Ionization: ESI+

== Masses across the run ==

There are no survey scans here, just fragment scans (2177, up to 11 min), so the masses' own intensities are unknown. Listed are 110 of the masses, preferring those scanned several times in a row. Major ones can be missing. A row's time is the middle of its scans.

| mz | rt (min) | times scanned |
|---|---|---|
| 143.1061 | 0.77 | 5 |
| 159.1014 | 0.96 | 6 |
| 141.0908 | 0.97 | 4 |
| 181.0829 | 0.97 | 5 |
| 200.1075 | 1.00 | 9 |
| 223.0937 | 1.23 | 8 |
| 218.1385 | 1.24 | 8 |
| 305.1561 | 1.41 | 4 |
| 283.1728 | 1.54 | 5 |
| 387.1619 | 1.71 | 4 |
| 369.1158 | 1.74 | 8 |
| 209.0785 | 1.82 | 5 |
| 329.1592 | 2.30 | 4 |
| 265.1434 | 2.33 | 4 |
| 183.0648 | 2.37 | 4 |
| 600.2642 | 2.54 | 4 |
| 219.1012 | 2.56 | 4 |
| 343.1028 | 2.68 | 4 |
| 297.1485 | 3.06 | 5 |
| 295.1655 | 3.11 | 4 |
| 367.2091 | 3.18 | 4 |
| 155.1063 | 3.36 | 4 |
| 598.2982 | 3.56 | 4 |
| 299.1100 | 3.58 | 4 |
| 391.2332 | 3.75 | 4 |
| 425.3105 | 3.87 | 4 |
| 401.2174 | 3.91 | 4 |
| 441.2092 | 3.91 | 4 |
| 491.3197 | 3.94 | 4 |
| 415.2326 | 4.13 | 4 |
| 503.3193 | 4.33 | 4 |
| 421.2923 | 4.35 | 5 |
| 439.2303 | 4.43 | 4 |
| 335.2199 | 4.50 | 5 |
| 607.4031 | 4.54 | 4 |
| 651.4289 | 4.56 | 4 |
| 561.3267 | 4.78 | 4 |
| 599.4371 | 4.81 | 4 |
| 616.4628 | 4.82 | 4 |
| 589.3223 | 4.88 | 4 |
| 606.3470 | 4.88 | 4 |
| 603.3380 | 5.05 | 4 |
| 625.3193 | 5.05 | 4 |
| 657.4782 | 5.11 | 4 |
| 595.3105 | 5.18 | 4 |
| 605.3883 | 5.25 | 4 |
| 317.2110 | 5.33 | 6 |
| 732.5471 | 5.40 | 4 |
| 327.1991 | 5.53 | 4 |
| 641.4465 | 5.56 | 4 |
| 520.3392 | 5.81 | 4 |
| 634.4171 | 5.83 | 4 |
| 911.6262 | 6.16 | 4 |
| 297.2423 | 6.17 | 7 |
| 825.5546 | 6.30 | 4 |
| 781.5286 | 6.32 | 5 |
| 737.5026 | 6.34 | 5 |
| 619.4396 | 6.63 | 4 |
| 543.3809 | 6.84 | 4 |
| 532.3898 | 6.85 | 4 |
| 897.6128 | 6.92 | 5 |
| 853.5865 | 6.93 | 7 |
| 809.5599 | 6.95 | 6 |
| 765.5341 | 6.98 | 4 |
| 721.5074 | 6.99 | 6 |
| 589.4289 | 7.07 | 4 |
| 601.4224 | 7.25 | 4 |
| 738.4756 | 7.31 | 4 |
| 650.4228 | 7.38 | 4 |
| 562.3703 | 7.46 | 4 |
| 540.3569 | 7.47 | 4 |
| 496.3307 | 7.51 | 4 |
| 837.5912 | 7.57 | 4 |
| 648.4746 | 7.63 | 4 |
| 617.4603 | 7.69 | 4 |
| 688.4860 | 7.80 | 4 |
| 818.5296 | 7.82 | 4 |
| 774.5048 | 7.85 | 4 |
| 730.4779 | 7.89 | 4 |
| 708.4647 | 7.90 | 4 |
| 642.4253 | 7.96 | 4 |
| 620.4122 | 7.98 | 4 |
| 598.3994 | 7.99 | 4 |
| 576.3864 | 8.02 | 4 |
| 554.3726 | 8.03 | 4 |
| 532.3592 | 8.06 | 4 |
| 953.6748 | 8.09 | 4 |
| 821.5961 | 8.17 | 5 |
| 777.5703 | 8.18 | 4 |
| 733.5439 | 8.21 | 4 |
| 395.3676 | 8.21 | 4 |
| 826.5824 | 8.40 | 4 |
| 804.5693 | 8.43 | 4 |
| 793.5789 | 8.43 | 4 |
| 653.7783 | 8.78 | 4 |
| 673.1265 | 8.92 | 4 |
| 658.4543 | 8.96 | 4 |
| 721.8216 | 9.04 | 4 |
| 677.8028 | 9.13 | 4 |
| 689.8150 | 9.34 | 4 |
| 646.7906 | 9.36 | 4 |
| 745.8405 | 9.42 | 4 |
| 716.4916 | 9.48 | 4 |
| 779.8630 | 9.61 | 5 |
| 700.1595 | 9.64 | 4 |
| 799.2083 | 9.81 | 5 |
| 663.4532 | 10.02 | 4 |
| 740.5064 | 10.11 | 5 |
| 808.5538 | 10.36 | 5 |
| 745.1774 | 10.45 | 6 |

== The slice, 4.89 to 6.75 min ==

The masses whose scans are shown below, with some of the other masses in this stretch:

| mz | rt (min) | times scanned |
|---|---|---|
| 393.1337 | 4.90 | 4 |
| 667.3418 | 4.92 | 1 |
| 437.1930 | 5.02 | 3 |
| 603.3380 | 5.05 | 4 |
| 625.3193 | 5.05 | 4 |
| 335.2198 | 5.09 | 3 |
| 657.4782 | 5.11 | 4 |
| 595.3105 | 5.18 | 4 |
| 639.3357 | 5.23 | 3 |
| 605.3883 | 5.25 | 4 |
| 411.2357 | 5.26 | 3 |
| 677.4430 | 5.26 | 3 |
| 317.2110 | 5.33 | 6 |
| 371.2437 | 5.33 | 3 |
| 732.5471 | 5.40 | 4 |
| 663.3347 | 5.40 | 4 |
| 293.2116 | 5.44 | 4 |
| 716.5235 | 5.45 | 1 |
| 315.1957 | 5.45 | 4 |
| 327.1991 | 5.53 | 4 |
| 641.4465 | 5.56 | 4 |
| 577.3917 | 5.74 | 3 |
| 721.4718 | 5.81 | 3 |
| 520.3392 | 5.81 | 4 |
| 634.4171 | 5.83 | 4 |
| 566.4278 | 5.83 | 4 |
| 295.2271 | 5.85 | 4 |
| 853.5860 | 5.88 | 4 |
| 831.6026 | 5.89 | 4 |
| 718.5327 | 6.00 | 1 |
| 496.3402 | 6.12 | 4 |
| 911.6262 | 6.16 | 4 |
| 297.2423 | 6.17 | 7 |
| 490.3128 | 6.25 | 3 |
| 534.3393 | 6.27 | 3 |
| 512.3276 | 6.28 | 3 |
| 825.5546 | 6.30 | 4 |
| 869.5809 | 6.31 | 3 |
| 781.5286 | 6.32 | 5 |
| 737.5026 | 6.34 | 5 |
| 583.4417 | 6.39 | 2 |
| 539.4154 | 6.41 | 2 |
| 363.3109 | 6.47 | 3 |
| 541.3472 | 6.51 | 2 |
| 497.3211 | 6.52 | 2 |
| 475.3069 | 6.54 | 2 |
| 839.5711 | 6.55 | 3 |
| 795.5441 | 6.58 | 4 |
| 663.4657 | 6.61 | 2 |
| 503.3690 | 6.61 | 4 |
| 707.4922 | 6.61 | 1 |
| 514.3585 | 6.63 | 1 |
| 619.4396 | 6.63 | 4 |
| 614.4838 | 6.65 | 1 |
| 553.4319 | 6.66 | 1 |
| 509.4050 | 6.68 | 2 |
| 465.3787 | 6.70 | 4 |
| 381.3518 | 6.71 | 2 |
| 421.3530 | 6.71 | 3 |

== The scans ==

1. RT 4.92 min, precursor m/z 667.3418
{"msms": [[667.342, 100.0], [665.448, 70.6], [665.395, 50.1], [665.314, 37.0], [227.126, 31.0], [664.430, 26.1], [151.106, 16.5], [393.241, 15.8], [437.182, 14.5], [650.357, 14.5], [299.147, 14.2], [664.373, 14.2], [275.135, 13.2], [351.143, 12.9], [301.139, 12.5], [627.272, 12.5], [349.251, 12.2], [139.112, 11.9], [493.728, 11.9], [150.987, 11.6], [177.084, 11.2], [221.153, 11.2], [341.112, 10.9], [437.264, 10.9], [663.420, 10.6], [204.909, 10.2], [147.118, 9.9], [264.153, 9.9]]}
By mass alone: 139.112 C9H15O+.

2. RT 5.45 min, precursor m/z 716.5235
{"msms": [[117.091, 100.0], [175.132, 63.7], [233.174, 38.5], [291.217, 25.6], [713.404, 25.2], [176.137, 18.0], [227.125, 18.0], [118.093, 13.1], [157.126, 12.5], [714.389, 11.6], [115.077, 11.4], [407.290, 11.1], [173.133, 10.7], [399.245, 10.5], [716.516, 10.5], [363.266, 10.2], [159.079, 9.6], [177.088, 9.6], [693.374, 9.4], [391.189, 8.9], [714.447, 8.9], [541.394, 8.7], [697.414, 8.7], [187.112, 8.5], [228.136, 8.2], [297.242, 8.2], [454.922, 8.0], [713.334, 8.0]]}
[M+H]+ of C36H74O13; best candidate, uncertain: PPG (12), CC(O)COC(C)COC(C)COC(C)COC(C)COC(C)COC(C)COC(C)COC(C)COC(C)COC(C)COC(C)CO. Class: Organooxygen compounds. The selected precursor is its M+1 isotope peak.

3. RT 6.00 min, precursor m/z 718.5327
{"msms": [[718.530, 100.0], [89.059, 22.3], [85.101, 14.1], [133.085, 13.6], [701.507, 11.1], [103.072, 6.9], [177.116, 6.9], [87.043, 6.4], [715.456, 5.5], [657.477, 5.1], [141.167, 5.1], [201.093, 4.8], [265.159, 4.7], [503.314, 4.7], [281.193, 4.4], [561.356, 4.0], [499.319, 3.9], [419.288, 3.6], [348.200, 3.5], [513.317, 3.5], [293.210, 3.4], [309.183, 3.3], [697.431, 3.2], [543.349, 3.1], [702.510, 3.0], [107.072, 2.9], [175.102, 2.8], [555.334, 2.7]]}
Ion formula probably C35H76NO13+.

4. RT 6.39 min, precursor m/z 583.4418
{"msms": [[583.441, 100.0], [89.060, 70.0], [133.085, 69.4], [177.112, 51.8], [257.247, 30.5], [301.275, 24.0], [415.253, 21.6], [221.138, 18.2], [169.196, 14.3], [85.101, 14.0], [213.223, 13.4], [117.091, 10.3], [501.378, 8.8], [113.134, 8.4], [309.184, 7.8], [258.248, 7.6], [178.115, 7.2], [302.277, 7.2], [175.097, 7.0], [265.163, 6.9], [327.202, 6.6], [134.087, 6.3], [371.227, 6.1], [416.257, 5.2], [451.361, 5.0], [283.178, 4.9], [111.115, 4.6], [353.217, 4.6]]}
Tentatively Polidocanol, CCCCCCCCCCCCOCCOCCOCCOCCOCCOCCOCCOCCOCCO or a related isomer (C30H62O10, [M+H]+). Class: Organooxygen compounds.
Annotated peaks:
- 85.101 C6H13+
- 89.060 C4H9O2+
- 117.091 C6H13O2+
- 133.085 C6H13O3+
- 177.112 C8H17O4+
- 221.138 C10H21O5+
- 257.247 C16H33O2+
- 265.163 C12H25O6+
- 301.275 C18H37O3+
- 327.202 C14H31O8+
- 353.217 C16H33O8+
- 371.227 C16H35O9+
- 415.253 C18H39O10+
- 451.361 C24H51O7+
- 501.378 C28H53O7+
- 583.441 C30H63O10+ precursor

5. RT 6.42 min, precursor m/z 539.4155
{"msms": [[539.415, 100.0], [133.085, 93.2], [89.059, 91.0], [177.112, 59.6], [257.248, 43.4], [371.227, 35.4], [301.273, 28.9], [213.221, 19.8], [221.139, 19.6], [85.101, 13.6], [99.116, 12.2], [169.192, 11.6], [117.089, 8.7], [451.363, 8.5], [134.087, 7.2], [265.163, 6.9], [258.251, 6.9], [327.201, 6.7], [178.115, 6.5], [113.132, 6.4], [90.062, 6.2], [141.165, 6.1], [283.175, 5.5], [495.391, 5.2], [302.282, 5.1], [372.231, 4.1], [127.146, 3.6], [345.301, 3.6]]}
Tentatively Octaethylene glycol monododecyl ether, CCCCCCCCCCCCOCCOCCOCCOCCOCCOCCOCCOCCO or a related isomer (C28H58O9, [M+H]+). Class: Organooxygen compounds.
Annotated peaks:
- 85.101 C6H13+
- 89.059 C4H9O2+
- 99.116 C7H15+
- 113.132 C8H17+
- 133.085 C6H13O3+
- 177.112 C8H17O4+
- 213.221 C14H29O+
- 257.248 C16H33O2+
- 265.163 C12H25O6+
- 283.175 C12H27O7+
- 301.273 C18H37O3+
- 327.201 C14H31O8+
- 371.227 C16H35O9+
- 451.363 C24H51O7+ (loss of C4H8O2)
- 539.415 C28H59O9+ precursor

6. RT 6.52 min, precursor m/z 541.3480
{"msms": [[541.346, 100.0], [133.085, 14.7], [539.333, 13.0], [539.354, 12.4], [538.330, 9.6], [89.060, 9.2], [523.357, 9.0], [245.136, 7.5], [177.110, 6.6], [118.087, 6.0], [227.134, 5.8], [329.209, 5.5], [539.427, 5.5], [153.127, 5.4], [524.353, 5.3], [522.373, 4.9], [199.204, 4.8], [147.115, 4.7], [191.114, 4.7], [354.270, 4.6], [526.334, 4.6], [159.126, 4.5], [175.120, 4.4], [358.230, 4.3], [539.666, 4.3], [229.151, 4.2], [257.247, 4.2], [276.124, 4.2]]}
By mass alone: 153.127 C10H17O+, 89.060 C4H9O2+. Possible markers: 89.060 (polyethylene glycol unit).

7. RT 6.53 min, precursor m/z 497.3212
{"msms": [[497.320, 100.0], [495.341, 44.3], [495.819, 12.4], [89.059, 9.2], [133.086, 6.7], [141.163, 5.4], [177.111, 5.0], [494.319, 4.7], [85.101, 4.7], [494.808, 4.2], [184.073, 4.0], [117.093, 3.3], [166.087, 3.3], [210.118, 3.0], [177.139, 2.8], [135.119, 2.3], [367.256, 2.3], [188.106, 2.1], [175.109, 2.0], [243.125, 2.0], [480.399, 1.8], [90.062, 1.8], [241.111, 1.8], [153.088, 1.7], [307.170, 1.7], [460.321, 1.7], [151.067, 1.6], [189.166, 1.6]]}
By mass alone: 166.087 C9H12NO2+, 141.163 C10H21+, 133.086 C6H13O3+, 89.059 C4H9O2+, 85.101 C6H13+. Possible markers: 133.086 (polyethylene glycol unit), 89.059 (polyethylene glycol unit).

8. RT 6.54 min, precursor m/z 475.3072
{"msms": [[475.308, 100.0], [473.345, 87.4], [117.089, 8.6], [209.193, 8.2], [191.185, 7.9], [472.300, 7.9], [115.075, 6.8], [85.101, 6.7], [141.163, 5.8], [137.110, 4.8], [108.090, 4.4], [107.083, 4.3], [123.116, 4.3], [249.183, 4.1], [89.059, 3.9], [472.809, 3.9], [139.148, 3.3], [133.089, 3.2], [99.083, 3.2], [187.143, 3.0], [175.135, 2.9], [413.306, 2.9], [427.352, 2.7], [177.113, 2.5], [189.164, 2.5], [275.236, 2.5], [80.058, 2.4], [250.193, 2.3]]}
By mass alone: 141.163 C10H21+, 85.101 C6H13+.

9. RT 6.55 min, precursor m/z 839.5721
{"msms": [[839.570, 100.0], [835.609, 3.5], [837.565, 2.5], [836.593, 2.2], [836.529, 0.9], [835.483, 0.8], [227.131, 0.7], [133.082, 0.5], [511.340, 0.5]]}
Ion formula probably C41H84NaO15+. Another ion of the same compound would help confirm this.

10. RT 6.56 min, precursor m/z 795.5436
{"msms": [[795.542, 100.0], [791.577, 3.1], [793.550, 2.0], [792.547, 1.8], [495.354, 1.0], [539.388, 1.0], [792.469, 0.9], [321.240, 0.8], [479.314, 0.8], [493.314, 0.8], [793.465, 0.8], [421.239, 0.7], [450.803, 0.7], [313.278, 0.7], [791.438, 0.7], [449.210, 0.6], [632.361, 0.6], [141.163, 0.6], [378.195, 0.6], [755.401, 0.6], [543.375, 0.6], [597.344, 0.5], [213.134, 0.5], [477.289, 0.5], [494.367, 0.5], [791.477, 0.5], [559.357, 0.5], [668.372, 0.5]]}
Ion formula probably C39H80NaO14+. Another ion of the same compound would help confirm this.

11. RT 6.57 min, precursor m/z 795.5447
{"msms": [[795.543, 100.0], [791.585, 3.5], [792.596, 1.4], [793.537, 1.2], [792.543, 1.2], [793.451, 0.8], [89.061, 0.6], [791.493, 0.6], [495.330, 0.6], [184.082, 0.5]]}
Ion formula probably C39H80NaO14+. Another ion of the same compound would help confirm this.

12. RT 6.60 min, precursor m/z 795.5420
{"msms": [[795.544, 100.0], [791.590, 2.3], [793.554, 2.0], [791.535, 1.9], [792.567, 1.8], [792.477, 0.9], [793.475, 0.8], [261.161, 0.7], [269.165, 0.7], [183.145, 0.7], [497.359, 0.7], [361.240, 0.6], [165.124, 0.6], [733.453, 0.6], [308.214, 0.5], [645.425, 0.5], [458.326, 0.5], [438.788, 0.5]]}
Ion formula probably C39H80NaO14+. Another ion of the same compound would help confirm this.

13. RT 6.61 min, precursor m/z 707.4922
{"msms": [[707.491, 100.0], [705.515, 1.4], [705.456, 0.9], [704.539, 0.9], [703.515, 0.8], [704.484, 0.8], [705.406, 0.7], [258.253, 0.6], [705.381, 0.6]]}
Ion formula probably C35H72NaO12+. Another ion of the same compound would help confirm this.

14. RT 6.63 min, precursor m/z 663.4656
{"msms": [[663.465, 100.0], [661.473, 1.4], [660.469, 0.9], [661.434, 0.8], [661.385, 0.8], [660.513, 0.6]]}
The ion is C33H68NaO11+. Another ion of the same compound would help confirm this.

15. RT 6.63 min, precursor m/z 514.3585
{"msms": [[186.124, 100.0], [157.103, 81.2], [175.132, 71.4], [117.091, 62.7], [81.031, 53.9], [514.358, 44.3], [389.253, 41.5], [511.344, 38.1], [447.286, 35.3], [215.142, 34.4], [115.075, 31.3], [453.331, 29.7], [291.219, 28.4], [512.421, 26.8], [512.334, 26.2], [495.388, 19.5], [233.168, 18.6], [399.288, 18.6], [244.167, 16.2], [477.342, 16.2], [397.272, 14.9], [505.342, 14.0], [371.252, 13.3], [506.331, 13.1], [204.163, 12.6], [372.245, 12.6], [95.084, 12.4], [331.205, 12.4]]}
By mass alone: 117.091 C6H13O2+, 115.075 C6H11O2+.

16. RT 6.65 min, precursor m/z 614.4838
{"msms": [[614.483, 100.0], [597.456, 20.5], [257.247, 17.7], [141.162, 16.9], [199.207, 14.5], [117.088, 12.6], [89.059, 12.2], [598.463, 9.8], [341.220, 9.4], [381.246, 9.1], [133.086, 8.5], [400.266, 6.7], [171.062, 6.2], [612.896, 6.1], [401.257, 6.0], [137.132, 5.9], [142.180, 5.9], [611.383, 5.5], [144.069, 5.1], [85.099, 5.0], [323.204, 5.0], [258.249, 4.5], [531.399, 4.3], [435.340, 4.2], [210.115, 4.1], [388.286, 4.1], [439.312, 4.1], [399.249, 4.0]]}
Ion formula probably C31H68NO10+.

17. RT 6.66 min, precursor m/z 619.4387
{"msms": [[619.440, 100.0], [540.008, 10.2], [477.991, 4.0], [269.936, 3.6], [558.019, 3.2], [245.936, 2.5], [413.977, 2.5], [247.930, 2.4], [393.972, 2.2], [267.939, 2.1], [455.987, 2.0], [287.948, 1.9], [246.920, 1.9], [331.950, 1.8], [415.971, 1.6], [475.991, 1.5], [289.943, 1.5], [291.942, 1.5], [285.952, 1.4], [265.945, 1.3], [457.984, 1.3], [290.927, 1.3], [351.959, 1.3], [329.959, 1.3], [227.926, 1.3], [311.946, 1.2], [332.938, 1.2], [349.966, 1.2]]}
The ion is C31H64NaO10+. Another ion of the same compound would help confirm this.

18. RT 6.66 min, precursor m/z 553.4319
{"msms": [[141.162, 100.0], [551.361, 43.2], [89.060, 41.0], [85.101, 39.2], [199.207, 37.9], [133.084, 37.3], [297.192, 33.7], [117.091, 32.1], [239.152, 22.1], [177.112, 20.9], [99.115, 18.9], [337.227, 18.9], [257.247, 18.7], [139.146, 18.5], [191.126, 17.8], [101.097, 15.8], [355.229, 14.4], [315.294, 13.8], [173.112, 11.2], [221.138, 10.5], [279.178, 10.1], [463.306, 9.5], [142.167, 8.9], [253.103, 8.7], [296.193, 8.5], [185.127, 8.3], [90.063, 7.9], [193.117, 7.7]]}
Ion formula probably C29H61O9+.

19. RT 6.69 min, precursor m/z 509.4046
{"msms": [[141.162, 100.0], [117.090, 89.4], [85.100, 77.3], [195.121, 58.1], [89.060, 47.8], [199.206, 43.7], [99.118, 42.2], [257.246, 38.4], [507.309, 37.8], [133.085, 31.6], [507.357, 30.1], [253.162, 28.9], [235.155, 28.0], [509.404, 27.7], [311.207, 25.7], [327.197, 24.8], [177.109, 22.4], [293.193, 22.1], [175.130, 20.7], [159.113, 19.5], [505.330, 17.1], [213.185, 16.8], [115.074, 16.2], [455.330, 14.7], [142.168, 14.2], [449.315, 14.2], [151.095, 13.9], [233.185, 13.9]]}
Ion formula probably C27H57O8+. A better scan would help confirm this.

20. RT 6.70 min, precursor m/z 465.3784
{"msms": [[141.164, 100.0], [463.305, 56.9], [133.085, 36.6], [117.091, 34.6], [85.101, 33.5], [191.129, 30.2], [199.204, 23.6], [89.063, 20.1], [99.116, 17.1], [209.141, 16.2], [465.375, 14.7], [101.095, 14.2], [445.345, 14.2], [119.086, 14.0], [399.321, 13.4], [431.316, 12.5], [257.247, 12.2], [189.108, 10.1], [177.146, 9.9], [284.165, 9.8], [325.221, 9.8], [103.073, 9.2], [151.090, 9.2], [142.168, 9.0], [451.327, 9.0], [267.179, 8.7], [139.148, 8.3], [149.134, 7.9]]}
Ion C25H53O7+, likely [M+H]+ of C25H52O7; structure open. A better scan would help confirm this.
Annotated peaks:
- 85.101 C6H13+
- 99.116 C7H15+
- 101.095 C6H13O+
- 117.091 C6H13O2+
- 119.086 C9H11+
- 139.148 C10H19+
- 141.164 C10H21+
- 257.247 C16H33O2+
- 267.179 C12H27O6+
- 325.221 C15H33O7+
- 465.375 C25H53O7+ precursor
Possible structures for C25H52O7 [M+H]+ (probability):
- 0.31 CCCCCCCCCCCCCOCCOCCOCCOCCOCCOCCO
- 0.03 CCCCCCC(CCCCC)COCCOCCOCCOCCOCCOCCO
- 0.03 CCCCCCCC(CCCCC)OCCOCCOCCOCCOCCOCCO
- 0.63 none of these

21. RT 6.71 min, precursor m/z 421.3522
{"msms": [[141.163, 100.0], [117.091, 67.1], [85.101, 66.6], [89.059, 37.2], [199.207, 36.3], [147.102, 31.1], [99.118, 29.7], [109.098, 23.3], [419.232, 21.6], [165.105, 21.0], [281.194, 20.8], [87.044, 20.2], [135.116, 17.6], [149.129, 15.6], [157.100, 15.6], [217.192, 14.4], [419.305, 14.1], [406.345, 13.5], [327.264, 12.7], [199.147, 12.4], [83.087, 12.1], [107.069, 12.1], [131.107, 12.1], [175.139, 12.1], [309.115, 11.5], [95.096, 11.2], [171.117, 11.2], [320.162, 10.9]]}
Tentative formulas, best first: C23H49O6+, score 0.53. If right, neutral C23H48O6, [M+H]+. If C23H49O6+: assigned product ions: 281.194 C13H29O6+, 199.147 C15H19+, 171.117 C13H15+, 147.102 C7H15O3+, 141.163 C10H21+, 135.116 C10H15+, 131.107 C7H15O2+, 117.091 C6H13O2+, 87.044 C4H7O2+, 85.101 C6H13+.

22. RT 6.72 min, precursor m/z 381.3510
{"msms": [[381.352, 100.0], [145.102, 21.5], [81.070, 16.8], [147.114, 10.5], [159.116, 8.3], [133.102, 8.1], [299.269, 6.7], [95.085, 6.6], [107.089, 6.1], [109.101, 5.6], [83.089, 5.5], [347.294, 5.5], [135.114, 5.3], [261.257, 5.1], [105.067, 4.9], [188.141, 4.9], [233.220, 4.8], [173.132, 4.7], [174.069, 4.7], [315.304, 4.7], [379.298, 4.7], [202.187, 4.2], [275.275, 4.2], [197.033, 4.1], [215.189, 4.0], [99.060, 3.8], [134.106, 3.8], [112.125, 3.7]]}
Ion formula probably C28H45+.

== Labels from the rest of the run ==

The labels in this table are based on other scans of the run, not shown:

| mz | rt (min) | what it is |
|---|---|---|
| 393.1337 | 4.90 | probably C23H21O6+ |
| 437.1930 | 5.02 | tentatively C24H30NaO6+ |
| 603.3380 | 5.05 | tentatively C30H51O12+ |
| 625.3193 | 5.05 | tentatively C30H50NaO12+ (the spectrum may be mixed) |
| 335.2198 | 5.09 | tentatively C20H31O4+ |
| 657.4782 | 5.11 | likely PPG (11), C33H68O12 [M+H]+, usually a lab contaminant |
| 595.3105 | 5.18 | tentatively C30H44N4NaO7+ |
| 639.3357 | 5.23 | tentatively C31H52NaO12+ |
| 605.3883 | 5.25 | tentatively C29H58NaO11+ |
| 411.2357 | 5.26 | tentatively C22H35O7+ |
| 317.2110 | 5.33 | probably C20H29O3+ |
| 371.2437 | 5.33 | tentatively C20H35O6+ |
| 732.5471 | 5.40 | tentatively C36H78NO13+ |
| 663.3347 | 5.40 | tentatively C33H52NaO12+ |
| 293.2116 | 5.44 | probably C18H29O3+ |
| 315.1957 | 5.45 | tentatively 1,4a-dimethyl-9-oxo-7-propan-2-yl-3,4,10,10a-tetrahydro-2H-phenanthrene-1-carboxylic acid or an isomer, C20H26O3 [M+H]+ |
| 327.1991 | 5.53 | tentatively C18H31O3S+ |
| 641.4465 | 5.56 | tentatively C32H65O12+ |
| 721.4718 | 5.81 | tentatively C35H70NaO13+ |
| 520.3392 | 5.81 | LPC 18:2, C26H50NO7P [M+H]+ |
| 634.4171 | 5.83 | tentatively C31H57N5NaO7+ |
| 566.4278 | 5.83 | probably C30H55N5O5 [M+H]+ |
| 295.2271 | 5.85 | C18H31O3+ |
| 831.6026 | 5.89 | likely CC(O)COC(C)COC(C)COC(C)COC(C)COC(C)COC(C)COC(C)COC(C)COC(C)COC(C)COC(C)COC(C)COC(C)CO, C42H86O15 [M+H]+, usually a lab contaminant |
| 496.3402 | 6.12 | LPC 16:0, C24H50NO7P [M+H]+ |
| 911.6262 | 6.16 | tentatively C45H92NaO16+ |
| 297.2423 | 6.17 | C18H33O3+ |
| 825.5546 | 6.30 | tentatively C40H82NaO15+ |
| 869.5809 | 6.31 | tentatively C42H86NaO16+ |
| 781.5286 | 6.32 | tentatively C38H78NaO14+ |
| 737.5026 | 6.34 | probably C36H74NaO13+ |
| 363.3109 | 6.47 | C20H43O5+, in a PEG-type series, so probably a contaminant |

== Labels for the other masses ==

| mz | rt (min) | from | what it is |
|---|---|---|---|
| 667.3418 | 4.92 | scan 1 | unlabelled |
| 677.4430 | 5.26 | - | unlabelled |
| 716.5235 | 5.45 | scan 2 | perhaps an isotope peak of C36H75O13+ |
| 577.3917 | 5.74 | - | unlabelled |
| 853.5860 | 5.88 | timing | probably [M+Na]+ of the molecule that gives 831.6026 (C42H86O15), usually a lab contaminant |
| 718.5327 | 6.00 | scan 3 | tentatively C35H76NO13+ |
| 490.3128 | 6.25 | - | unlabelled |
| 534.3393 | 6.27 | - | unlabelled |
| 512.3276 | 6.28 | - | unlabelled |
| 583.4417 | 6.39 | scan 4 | tentatively Polidocanol or an isomer, C30H62O10 [M+H]+, usually a lab contaminant |
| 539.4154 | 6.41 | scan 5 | tentatively Octaethylene glycol monododecyl ether or an isomer, C28H58O9 [M+H]+, usually a lab contaminant |
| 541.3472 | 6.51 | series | likely a PEG-type polymer or detergent, one of a series with steps of C2H4O |
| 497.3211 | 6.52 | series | likely a PEG-type polymer or detergent, one of a series with steps of C2H4O |
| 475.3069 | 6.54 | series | likely a PEG-type polymer or detergent, one of a series with steps of C2H4O |
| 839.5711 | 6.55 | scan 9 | tentatively C41H84NaO15+, in a PEG-type series, so probably a contaminant |
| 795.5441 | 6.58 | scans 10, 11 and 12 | tentatively C39H80NaO14+, in a PEG-type series, so probably a contaminant |
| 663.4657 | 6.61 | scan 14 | probably C33H68NaO11+, in a PEG-type series, so probably a contaminant |
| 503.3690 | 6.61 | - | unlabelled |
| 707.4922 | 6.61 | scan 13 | tentatively C35H72NaO12+, in a PEG-type series, so probably a contaminant |
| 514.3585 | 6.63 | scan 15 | unlabelled |
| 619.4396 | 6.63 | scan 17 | probably C31H64NaO10+, in a PEG-type series, so probably a contaminant |
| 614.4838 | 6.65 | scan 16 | tentatively C31H68NO10+ |
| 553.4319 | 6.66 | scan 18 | tentatively C29H61O9+ |
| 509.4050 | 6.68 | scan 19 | tentatively C27H57O8+ |
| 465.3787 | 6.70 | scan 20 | probably C25H52O7 [M+H]+ |
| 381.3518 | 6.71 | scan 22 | tentatively C28H45+ |
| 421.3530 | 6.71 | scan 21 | unlabelled |

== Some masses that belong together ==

- At 5.89 min, 2 masses probably come from one molecule, likely CC(O)COC(C)COC(C)COC(C)COC(C)COC(C)COC(C)COC(C)COC(C)COC(C)COC(C)COC(C)COC(C)COC(C)CO (C42H86O15), usually a lab contaminant: 831.6026 [M+H]+ and 853.5860 [M+Na]+.